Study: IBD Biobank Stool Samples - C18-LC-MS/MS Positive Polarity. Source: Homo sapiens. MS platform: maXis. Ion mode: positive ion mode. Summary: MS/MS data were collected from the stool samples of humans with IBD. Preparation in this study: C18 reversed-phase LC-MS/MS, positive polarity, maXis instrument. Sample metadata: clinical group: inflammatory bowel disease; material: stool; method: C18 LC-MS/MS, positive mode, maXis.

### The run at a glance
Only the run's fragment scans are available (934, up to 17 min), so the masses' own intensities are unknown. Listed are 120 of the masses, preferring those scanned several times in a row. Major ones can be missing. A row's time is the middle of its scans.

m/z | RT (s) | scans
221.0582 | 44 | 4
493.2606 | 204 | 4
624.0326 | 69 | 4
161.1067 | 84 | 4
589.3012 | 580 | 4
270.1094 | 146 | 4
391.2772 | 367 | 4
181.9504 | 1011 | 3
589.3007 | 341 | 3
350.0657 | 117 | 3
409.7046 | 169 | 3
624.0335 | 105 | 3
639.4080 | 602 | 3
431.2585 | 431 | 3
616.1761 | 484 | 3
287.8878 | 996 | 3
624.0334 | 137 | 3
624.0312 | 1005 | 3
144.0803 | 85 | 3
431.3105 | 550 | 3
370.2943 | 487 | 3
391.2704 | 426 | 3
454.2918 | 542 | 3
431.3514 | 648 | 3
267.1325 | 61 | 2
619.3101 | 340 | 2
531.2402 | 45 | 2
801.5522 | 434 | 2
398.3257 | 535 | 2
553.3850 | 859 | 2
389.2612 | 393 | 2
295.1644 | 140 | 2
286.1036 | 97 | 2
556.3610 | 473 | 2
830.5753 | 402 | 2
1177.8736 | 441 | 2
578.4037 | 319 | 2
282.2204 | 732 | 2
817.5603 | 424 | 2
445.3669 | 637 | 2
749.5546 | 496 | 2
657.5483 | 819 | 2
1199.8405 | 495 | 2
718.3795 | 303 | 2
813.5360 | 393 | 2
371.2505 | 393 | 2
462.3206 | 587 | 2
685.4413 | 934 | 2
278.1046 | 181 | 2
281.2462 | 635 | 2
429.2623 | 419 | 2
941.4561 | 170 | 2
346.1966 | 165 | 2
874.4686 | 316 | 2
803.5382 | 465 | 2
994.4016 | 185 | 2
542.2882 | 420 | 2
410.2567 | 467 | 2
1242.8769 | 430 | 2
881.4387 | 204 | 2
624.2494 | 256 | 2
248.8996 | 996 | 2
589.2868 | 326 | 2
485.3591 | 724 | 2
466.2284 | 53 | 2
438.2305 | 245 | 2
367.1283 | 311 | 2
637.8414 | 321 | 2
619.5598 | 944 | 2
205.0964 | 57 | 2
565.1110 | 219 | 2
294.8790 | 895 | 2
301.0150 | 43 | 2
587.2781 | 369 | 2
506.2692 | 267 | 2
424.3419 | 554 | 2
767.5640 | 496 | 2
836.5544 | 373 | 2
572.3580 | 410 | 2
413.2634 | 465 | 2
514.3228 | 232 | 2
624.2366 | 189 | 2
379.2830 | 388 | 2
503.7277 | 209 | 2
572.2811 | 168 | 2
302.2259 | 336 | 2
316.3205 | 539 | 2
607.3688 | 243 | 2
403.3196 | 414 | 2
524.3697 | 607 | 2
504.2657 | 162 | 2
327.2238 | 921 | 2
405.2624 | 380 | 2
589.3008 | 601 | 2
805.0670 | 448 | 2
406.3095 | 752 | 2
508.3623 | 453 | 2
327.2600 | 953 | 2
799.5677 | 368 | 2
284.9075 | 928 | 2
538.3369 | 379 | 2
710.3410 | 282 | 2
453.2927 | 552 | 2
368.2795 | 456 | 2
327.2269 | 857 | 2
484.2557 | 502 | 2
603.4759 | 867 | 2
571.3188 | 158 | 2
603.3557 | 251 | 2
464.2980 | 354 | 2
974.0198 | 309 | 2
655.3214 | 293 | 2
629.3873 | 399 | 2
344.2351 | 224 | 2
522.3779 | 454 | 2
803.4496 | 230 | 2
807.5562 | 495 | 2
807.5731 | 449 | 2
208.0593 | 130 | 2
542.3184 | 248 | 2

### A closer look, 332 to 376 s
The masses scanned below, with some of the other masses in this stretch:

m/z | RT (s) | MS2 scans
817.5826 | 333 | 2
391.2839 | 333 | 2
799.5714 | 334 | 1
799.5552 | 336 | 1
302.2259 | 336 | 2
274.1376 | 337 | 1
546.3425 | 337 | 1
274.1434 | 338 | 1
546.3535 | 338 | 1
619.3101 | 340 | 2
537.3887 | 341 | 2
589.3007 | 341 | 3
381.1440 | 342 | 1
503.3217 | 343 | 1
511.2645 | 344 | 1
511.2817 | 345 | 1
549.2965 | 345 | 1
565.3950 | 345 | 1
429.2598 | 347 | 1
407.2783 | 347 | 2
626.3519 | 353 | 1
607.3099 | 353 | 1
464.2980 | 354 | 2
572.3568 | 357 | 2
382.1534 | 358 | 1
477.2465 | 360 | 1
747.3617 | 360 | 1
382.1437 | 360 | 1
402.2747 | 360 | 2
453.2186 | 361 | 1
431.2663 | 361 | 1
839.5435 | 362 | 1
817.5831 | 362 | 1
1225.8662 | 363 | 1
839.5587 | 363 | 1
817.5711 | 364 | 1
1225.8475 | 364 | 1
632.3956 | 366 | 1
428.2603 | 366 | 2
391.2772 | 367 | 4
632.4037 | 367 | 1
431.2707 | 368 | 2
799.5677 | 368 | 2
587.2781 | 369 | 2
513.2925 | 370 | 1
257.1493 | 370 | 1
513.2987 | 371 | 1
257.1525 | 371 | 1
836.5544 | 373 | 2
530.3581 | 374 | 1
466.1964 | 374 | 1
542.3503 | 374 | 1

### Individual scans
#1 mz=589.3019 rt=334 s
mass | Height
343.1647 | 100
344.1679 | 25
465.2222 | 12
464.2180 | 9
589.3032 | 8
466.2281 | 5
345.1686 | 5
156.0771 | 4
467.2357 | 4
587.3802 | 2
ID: [M+H]+ of C33H40N4O6; best candidate, uncertain: C=CC1=C(C)C(CC2=NC(=Cc3[nH]c(CC4NC(=O)C(C)=C4CC)c(C)c3CCC(=O)O)C(CCC(=O)O)=C2C)NC1=O.
Possible structures for C33H40N4O6 [M+H]+ (probability): C=CC1=C(C)C(CC2=NC(=Cc3[nH]c(CC4NC(=O)C(C)=C4CC)c(C)c3CCC(=O)O)C(CCC(=O)O)=C2C)NC1=O (0.58); not listed (0.42)
Annotated peaks: 343.1647 C19H23N2O4+; 465.2222 C28H33O6+; 589.3032 precursor

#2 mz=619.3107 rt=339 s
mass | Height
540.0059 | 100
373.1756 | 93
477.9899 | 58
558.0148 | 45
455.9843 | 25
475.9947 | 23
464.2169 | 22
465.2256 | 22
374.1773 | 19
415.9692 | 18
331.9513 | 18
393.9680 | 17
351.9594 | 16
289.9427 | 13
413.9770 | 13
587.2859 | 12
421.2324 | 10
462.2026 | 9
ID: Likely formula C34H42N4O7 ([M+H]+, ion C34H43N4O7+). Some main peaks are unassigned, so the spectrum may be mixed.

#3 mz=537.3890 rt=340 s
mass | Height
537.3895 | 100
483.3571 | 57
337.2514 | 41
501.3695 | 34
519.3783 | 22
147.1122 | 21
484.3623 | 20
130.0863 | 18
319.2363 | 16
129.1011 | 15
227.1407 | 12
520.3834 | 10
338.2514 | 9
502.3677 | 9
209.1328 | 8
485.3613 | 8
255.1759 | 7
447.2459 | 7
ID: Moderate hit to Lys-CA, CC(CCC(=O)NC(CCCCN)C(=O)O)C1CCC2C3C(O)CC4CC(O)CCC4(C)C3CC(O)C12C; C30H52N2O6 as [M+H]+. The formula is firmer than the structure.
Annotated peaks: 129.1011 C6H13N2O+; 130.0863 C6H12NO2+; 147.1122 C6H15N2O2+; 209.1328 C16H17+; 227.1407 C16H19O+; 319.2363 C19H31N2O2+; 338.2514 C16H36NO6+; 483.3571 C30H47N2O3+ loss of 3 H2O; 501.3695 C30H49N2O4+ loss of 2 H2O; 519.3783 C30H51N2O5+ loss of H2O; 537.3895 precursor

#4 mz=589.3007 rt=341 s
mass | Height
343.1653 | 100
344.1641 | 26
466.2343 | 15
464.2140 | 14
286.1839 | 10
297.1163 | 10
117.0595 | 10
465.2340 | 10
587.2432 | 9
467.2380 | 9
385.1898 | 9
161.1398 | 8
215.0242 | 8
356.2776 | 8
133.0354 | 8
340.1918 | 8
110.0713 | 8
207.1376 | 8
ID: Best ion formula, uncertain: C33H41N4O6+. Class: Tetrapyrroles and derivatives.
Possible structures for C33H40N4O6 [M+H]+ (probability): C=CC1=C(C)C(CC2=NC(=Cc3[nH]c(CC4NC(=O)C(C)=C4CC)c(C)c3CCC(=O)O)C(CCC(=O)O)=C2C)NC1=O (0.48); not listed (0.52)
Annotated peaks: 110.0713 C5H8N3+; 161.1398 C6H17N4O+; 207.1376 C13H19O2+; 297.1163 C12H17N4O5+; 343.1653 C19H23N2O4+; 344.1641 C23H22NO2+; 385.1898 C25H25N2O2+; 464.2140 C26H30N3O5+; 465.2340 C27H33N2O5+; 467.2380 C28H35O6+

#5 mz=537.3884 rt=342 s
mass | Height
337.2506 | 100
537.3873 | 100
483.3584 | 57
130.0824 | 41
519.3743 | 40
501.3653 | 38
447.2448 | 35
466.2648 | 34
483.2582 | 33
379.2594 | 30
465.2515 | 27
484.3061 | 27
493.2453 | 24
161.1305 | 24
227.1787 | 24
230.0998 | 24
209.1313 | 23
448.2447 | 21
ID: Composition C30H53N2O6+; not identified further.

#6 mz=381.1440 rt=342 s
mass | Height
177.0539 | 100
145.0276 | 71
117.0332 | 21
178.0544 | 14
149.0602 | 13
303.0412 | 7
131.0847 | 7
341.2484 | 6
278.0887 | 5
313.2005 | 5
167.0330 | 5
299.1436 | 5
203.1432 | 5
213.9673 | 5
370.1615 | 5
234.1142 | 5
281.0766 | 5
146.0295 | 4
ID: [M+H]+ of C21H20N2O5; a weak lead is COc1cc(C=CC(=O)NC(Cc2c[nH]c3ccccc23)C(=O)O)ccc1O or something close to it.
Possible structures for C21H20N2O5 [M+H]+ (probability): COc1cc(C=CC(=O)NC(Cc2c[nH]c3ccccc23)C(=O)O)ccc1O (0.27); COc1cc(C=CC(=O)OC(=O)C(N)Cc2c[nH]c3ccccc23)ccc1O (in silico) (0.04); not listed (0.69)
Annotated peaks: 117.0332 C8H5O+; 131.0847 C10H11+; 145.0276 C9H5O2+; 167.0330 C8H7O4+; 177.0539 C10H9O3+

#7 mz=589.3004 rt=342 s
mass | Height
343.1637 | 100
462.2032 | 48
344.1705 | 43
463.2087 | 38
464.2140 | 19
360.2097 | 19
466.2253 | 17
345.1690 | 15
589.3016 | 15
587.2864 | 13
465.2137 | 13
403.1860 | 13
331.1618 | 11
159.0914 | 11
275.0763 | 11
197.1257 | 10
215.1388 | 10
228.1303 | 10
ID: [M+H]+ of C33H40N4O6; a weak lead is C=CC1=C(C)C(CC2=NC(=Cc3[nH]c(CC4NC(=O)C(C)=C4CC)c(C)c3CCC(=O)O)C(CCC(=O)O)=C2C)NC1=O or something close to it.
Possible structures for C33H40N4O6 [M+H]+ (probability): C=CC1=C(C)C(CC2=NC(=Cc3[nH]c(CC4NC(=O)C(C)=C4CC)c(C)c3CCC(=O)O)C(CCC(=O)O)=C2C)NC1=O (0.40); C=CC1=C(C)C(=O)NC1CC1=NC(=Cc2[nH]c(CC3NC(=O)C(CC)=C3C)c(C)c2CCC(=O)O)C(CCC(=O)O)=C1C (0.04); not listed (0.56)
Annotated peaks: 159.0914 C10H11N2+; 215.1388 C10H19N2O3+; 275.0763 C12H11N4O4+; 343.1637 C19H23N2O4+; 344.1705 C19H24N2O4+•; 360.2097 C16H30N3O6+; 463.2087 C28H31O6+; 464.2140 C26H30N3O5+; 466.2253 C30H30N2O3+•; 589.3016 precursor

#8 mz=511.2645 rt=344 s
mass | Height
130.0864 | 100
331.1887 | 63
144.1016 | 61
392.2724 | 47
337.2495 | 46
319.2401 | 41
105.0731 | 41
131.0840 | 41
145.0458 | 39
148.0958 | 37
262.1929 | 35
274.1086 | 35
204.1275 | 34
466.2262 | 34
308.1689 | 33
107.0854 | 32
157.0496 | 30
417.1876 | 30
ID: Low-mass fragments fit 148.0958 C6H14NO3+, 144.1016 C7H14NO2+, 130.0864 C6H12NO2+, 107.0854 C8H11+. No formula scored well. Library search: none.

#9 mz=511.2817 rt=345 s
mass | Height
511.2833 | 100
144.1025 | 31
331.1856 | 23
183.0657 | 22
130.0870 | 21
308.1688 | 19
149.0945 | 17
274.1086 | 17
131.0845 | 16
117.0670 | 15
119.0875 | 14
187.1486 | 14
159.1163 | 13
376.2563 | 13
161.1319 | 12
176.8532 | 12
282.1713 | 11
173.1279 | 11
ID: Low-mass fragments fit 161.1319 C12H17+, 159.1163 C12H15+, 131.0845 C10H11+. No formula scored well. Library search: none.

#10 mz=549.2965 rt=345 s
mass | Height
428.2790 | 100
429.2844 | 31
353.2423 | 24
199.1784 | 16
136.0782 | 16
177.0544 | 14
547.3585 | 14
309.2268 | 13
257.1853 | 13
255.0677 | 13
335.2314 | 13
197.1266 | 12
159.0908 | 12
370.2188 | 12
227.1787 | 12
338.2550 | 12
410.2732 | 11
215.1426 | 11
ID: Low-mass fragments fit 159.0908 C10H11N2+. No formula scored well. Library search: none.

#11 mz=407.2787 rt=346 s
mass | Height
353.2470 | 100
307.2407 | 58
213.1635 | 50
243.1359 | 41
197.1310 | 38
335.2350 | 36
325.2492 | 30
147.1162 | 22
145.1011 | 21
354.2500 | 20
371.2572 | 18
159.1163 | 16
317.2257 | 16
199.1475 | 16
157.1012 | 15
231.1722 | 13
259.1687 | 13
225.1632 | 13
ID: Neutral formula C24H38O5 ([M+H]+); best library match 3-alpha-7-beta-12-keto, SMILES CC(CCC(=O)O)C1CCC2C3C(O)CC4CC(O)CCC4(C)C3CC(=O)C12C.
Annotated peaks: 145.1011 C11H13+; 147.1162 C11H15+; 157.1012 C12H13+; 159.1163 C12H15+; 197.1310 C15H17+; 199.1475 C15H19+; 213.1635 C16H21+; 231.1722 C16H23O+; 307.2407 C23H31+; 317.2257 C24H29+; 325.2492 C23H33O+; 335.2350 C24H31O+; 353.2470 C24H33O2+ loss of 3 H2O; 371.2572 C24H35O3+ loss of 2 H2O

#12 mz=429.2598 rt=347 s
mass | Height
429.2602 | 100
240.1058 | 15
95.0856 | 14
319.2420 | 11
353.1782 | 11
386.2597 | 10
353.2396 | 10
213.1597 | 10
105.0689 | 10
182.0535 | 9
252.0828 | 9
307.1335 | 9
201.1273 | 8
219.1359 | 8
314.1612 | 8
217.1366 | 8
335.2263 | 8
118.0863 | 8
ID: Elutes with scan 11, and together they fit one molecule, C24H38O5, as [M+H]+ there and [M+Na]+ here. That would make the ion C24H38NaO5+.

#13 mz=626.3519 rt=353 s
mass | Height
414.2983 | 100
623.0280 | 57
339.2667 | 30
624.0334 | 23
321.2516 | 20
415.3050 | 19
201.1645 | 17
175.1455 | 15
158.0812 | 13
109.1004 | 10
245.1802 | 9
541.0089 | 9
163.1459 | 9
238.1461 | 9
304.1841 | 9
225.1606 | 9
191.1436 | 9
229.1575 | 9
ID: Likely formula C32H51NO11 ([M+H]+, ion C32H52NO11+). Class: Steroids and steroid derivatives.
Possible structures for C32H51NO11 [M+H]+ (probability): Glycochenodeoxycholic acid 3-glucuronide, CC(CCC(=O)NCC(=O)O)C1CCC2C3C(O)CC4CC(OC5OC(C(=O)O)C(O)C(O)C5O)CCC4(C)C3CCC12C (0.45); CC(CCC(=O)NCC(=O)O)C1CCC2C3CCC4CC(OC5OC(C(=O)O)C(O)C(O)C5O)CCC4(C)C3CC(O)C12C (in silico) (0.06); not listed (0.49)
Annotated peaks: 109.1004 C8H13+; 158.0812 C7H12NO3+; 229.1575 C16H21O+; 339.2667 C24H35O+; 414.2983 C26H40NO3+; 415.3050 C23H43O6+

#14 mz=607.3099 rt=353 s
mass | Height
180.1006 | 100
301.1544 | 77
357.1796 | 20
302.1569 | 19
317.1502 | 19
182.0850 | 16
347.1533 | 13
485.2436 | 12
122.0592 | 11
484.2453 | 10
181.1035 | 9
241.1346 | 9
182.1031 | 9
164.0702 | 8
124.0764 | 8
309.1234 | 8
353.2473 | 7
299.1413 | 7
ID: Best ion formula, uncertain: C33H43N4O7+.
Annotated peaks: 122.0592 C7H8NO+; 164.0702 C9H10NO2+; 180.1006 C10H14NO2+; 299.1413 C22H19O+; 301.1544 C17H21N2O3+; 309.1234 C18H17N2O3+; 347.1533 C13H23N4O7+; 353.2473 C24H33O2+; 357.1796 C20H25N2O4+; 485.2436 C30H33N2O4+

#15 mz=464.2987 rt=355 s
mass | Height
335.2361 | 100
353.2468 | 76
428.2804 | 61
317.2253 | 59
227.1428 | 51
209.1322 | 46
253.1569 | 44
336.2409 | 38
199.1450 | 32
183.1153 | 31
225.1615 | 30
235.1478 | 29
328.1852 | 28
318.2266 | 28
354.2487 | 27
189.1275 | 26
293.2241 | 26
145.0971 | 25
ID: Likely formula C26H41NO6 ([M+H]+, ion C26H42NO6+).
Possible structures for C26H41NO6 [M+H]+ (probability): 7-oxo-glycodeoxycholate, CC(CCC(=O)NCC(=O)O)C1CCC2C3C(=O)CC4CC(O)CCC4(C)C3CC(O)C12C (0.50); not listed (0.50)
Annotated peaks: 183.1153 C14H15+; 189.1275 C13H17O+; 209.1322 C16H17+; 225.1615 C17H21+; 227.1428 C16H19O+; 235.1478 C18H19+; 253.1569 C18H21O+; 317.2253 C24H29+; 328.1852 C17H28O6+•; 335.2361 C24H31O+; 353.2468 C24H33O2+; 428.2804 C26H38NO4+ loss of 2 H2O

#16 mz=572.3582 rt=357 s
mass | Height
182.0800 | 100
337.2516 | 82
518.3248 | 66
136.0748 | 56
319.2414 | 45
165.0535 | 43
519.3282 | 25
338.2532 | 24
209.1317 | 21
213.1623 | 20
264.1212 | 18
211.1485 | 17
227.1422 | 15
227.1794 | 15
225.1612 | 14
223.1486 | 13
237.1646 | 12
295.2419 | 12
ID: Putatively Tyr-CA (C33H49NO7, [M+H]+): CC(CCC(=O)NC(Cc1ccc(O)cc1)C(=O)O)C1CCC2C3C(O)CC4CC(O)CCC4(C)C3CC(O)C12C.
Annotated peaks: 136.0748 C8H10NO+ tyrosine immonium; 165.0535 C9H9O3+; 182.0800 C9H12NO3+; 209.1317 C16H17+; 211.1485 C16H19+; 213.1623 C16H21+; 223.1486 C17H19+; 227.1422 C16H19O+; 227.1794 C17H23+; 264.1212 C14H18NO4+; 295.2419 C22H31+; 319.2414 C24H31+; 337.2516 C24H33O+; 518.3248 C33H44NO4+ loss of 3 H2O

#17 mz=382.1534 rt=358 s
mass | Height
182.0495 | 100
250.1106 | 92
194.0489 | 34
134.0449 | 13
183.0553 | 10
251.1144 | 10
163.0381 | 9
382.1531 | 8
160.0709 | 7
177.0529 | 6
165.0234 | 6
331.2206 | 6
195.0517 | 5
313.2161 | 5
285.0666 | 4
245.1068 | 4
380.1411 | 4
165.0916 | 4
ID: Likely CSc1nc(NCC=C(C)C)c2ncn(C3OC(CO)C(O)C3O)c2n1 (C16H23N5O4S, [M+H]+).
Possible structures for C16H23N5O4S [M+H]+ (probability): CSc1nc(NCC=C(C)C)c2ncn(C3OC(CO)C(O)C3O)c2n1 (0.74); not listed (0.26)
Annotated peaks: 160.0709 C5H10N3O3+; 163.0381 C9H7O3+; 177.0529 C10H9O3+; 182.0495 C6H8N5S+; 194.0489 C7H8N5S+; 250.1106 C11H16N5S+; 382.1531 precursor

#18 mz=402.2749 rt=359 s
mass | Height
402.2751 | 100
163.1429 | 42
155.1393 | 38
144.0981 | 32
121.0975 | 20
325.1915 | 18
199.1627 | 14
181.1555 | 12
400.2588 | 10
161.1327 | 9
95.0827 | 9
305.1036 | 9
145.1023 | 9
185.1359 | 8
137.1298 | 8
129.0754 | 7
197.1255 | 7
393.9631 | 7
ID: Low-mass fragments fit 163.1429 C7H19N2O2+, 161.1327 C12H17+. No formula scored well. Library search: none.

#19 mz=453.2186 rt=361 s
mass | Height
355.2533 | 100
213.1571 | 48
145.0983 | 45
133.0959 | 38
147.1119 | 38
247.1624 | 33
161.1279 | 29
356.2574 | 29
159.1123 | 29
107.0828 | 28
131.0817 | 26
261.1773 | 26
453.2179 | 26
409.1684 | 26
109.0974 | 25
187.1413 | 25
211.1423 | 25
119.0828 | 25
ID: Low-mass fragments fit 147.1119 C6H15N2O2+, 133.0959 C5H13N2O2+. No formula scored well. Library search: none.

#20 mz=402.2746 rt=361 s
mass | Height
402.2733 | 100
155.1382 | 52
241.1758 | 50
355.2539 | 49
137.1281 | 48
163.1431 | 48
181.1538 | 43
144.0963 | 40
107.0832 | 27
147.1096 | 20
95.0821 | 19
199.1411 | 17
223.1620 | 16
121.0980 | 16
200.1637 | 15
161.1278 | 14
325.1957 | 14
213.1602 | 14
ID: Low-mass fragments fit 163.1431 C7H19N2O2+. No formula scored well. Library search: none.

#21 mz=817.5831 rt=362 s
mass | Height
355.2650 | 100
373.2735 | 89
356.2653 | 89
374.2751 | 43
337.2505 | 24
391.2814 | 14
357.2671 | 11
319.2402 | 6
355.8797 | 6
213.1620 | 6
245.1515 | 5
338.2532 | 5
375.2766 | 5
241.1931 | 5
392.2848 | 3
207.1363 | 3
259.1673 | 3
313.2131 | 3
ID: Composition C48H81O10+; not identified further.

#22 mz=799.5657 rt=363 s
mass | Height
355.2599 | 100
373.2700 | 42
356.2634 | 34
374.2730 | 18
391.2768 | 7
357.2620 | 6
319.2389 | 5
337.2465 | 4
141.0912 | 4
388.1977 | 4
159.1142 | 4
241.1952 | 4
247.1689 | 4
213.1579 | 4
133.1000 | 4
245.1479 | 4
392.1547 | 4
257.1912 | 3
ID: Best ion formula, uncertain: C48H79O9+. Another ion of the same compound would help confirm this.
Annotated peaks: 141.0912 C8H13O2+; 319.2389 C24H31+; 355.2599 C24H35O2+; 373.2700 C24H37O3+

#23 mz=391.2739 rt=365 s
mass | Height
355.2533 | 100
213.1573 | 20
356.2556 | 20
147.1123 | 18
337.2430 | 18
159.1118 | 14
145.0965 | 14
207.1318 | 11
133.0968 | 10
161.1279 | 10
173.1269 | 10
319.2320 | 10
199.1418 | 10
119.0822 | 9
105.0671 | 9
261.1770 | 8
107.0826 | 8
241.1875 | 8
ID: Mass differences fit 2 H2O to 355.2533, 3 H2O to 337.2430. Low-mass fragments fit 145.0965 C6H13N2O2+. No formula scored well. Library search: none.

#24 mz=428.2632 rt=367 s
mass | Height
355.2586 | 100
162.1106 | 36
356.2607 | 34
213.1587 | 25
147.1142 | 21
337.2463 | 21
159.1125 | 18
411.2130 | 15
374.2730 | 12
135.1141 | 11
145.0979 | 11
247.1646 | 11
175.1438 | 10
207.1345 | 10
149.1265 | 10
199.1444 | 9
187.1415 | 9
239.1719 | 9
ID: No formula scored well. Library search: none.

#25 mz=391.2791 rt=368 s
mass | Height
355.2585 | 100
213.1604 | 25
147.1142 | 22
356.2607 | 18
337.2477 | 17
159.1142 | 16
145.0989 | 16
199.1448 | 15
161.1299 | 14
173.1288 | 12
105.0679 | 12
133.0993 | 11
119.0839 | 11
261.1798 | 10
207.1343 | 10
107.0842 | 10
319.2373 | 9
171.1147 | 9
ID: Mass differences fit 2 H2O to 355.2585, 3 H2O to 337.2477. No formula scored well. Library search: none. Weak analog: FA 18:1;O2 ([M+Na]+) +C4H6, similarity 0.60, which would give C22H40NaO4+.

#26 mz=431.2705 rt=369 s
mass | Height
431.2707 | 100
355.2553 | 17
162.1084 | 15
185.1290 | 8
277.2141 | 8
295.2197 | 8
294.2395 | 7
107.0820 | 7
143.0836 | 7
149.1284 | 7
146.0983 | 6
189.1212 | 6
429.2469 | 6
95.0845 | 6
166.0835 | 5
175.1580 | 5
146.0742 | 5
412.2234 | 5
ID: Low-mass fragments fit 95.0845 C7H11+. No formula scored well. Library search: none.

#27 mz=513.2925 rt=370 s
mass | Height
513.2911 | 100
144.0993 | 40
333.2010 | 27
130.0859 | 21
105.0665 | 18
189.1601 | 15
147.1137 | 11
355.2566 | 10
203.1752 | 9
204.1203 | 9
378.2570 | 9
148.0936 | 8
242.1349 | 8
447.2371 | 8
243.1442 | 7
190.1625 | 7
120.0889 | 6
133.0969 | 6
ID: No formula scored well. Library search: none.

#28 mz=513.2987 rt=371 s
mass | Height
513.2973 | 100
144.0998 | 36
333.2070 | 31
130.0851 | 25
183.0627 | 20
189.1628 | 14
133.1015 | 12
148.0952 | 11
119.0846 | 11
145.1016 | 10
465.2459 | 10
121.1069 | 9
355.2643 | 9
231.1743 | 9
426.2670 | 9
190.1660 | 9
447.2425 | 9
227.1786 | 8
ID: Low-mass fragments fit 148.0952 C6H14NO3+, 133.1015 C10H13+, 119.0846 C9H11+. No formula scored well. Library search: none.

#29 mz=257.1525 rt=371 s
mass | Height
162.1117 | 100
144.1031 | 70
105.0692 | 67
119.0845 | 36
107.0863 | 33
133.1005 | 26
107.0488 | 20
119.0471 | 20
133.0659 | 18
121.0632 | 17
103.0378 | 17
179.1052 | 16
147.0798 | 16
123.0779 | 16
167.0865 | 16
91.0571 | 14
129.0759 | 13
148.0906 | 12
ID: Mass differences fit C6H6 to 179.1052. Low-mass fragments fit 133.1005 C10H13+, 119.0845 C9H11+, 105.0692 C8H9+. No formula scored well. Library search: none.

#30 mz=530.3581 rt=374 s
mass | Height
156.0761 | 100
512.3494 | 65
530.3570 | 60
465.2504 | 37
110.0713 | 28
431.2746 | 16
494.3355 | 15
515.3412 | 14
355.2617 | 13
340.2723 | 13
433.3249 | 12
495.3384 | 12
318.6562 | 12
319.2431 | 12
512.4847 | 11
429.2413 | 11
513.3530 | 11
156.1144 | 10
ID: Likely formula C30H47N3O5 ([M+H]+, ion C30H48N3O5+).
Possible structures for C30H47N3O5 [M+H]+ (probability): CC(CCC(=O)O)C1CCC2C3C(O)CC4CC(NC(Cc5cnc[nH]5)C(=O)O)CCC4(C)C3CCC12C (0.27); His-CDCA, CC(CCC(=O)NC(Cc1cnc[nH]1)C(=O)O)C1CCC2C3C(O)CC4CC(O)CCC4(C)C3CCC12C (0.05); not listed (0.68)
Annotated peaks: 110.0713 C5H8N3+; 156.0761 C6H10N3O2+; 340.2723 C22H34N3+; 355.2617 C24H35O2+; 431.2746 C26H39O5+ loss of C4H9N3; 494.3355 C30H44N3O3+ loss of 2 H2O; 512.3494 C30H46N3O4+ loss of H2O; 530.3570 precursor

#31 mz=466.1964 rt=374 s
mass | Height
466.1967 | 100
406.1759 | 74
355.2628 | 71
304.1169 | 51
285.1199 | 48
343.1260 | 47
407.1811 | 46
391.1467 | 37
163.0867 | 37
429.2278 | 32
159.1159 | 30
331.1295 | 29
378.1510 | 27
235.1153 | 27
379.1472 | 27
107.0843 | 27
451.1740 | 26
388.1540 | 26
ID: Mass differences fit C2H4O2 to 406.1759. Low-mass fragments fit 159.1159 C12H15+, 107.0843 C8H11+. No formula scored well. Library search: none.

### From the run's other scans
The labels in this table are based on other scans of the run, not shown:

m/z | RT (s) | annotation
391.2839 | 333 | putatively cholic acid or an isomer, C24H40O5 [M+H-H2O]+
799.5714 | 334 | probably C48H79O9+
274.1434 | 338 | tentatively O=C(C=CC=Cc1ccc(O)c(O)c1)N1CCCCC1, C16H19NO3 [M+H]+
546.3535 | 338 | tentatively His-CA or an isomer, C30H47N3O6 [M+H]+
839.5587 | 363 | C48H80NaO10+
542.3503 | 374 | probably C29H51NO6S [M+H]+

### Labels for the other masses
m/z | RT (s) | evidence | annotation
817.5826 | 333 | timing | probably [2M+H]+ of the molecule that gives 391.2839 (putatively cholic acid or an isomer)
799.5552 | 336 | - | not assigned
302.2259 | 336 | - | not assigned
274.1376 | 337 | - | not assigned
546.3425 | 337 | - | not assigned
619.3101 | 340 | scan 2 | probably C34H42N4O7 [M+H]+ (the spectrum may be mixed)
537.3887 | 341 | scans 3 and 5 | tentatively Lys-CA or an isomer, C30H52N2O6 [M+H]+
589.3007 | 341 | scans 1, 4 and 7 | tentatively C=CC1=C(C)C(CC2=NC(=Cc3[nH]c(CC4NC(=O)C(C)=C4CC)c(C)c3CCC(=O)O)C(CCC(=O)O)=C2C)NC1=O, C33H40N4O6 [M+H]+
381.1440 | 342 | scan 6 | tentatively COc1cc(C=CC(=O)NC(Cc2c[nH]c3ccccc23)C(=O)O)ccc1O or an isomer, C21H20N2O5 [M+H]+
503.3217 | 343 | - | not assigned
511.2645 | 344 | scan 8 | not assigned
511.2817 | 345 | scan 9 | not assigned
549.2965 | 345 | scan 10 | not assigned
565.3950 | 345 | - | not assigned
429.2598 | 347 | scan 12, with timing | probably [M+Na]+ of the molecule that gives 407.2783 (putatively 3-alpha-7-beta-12-keto)
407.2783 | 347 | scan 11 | putatively 3-alpha-7-beta-12-keto, C24H38O5 [M+H]+
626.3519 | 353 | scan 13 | probably C32H51NO11 [M+H]+
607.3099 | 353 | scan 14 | tentatively C33H43N4O7+
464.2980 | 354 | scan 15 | probably C26H41NO6 [M+H]+
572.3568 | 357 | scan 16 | putatively Tyr-CA, C33H49NO7 [M+H]+
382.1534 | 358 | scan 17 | likely CSc1nc(NCC=C(C)C)c2ncn(C3OC(CO)C(O)C3O)c2n1, C16H23N5O4S [M+H]+
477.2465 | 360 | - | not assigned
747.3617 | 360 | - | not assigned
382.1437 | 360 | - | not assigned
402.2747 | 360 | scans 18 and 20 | not assigned
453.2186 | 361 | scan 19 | not assigned
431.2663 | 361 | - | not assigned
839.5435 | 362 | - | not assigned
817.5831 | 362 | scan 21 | probably C48H81O10+
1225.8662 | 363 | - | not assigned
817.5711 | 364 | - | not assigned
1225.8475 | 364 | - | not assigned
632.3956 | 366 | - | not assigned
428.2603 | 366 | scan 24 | not assigned
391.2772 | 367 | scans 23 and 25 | not assigned
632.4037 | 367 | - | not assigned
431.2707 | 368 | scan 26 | not assigned
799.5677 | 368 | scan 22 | tentatively C48H79O9+
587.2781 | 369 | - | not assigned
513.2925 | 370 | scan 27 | not assigned
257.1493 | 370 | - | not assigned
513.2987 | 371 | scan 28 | not assigned
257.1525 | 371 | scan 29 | not assigned
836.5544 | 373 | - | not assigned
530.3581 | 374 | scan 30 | probably C30H47N3O5 [M+H]+
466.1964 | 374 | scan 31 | not assigned

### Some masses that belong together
- At 333 s, 2 masses probably come from one molecule, putatively cholic acid or an isomer (C24H40O5): 391.2839 [M+H-H2O]+ and 817.5826 [2M+H]+.
- At 347 s, 2 masses probably come from one molecule, putatively 3-alpha-7-beta-12-keto (C24H38O5): 407.2783 [M+H]+ and 429.2598 [M+Na]+.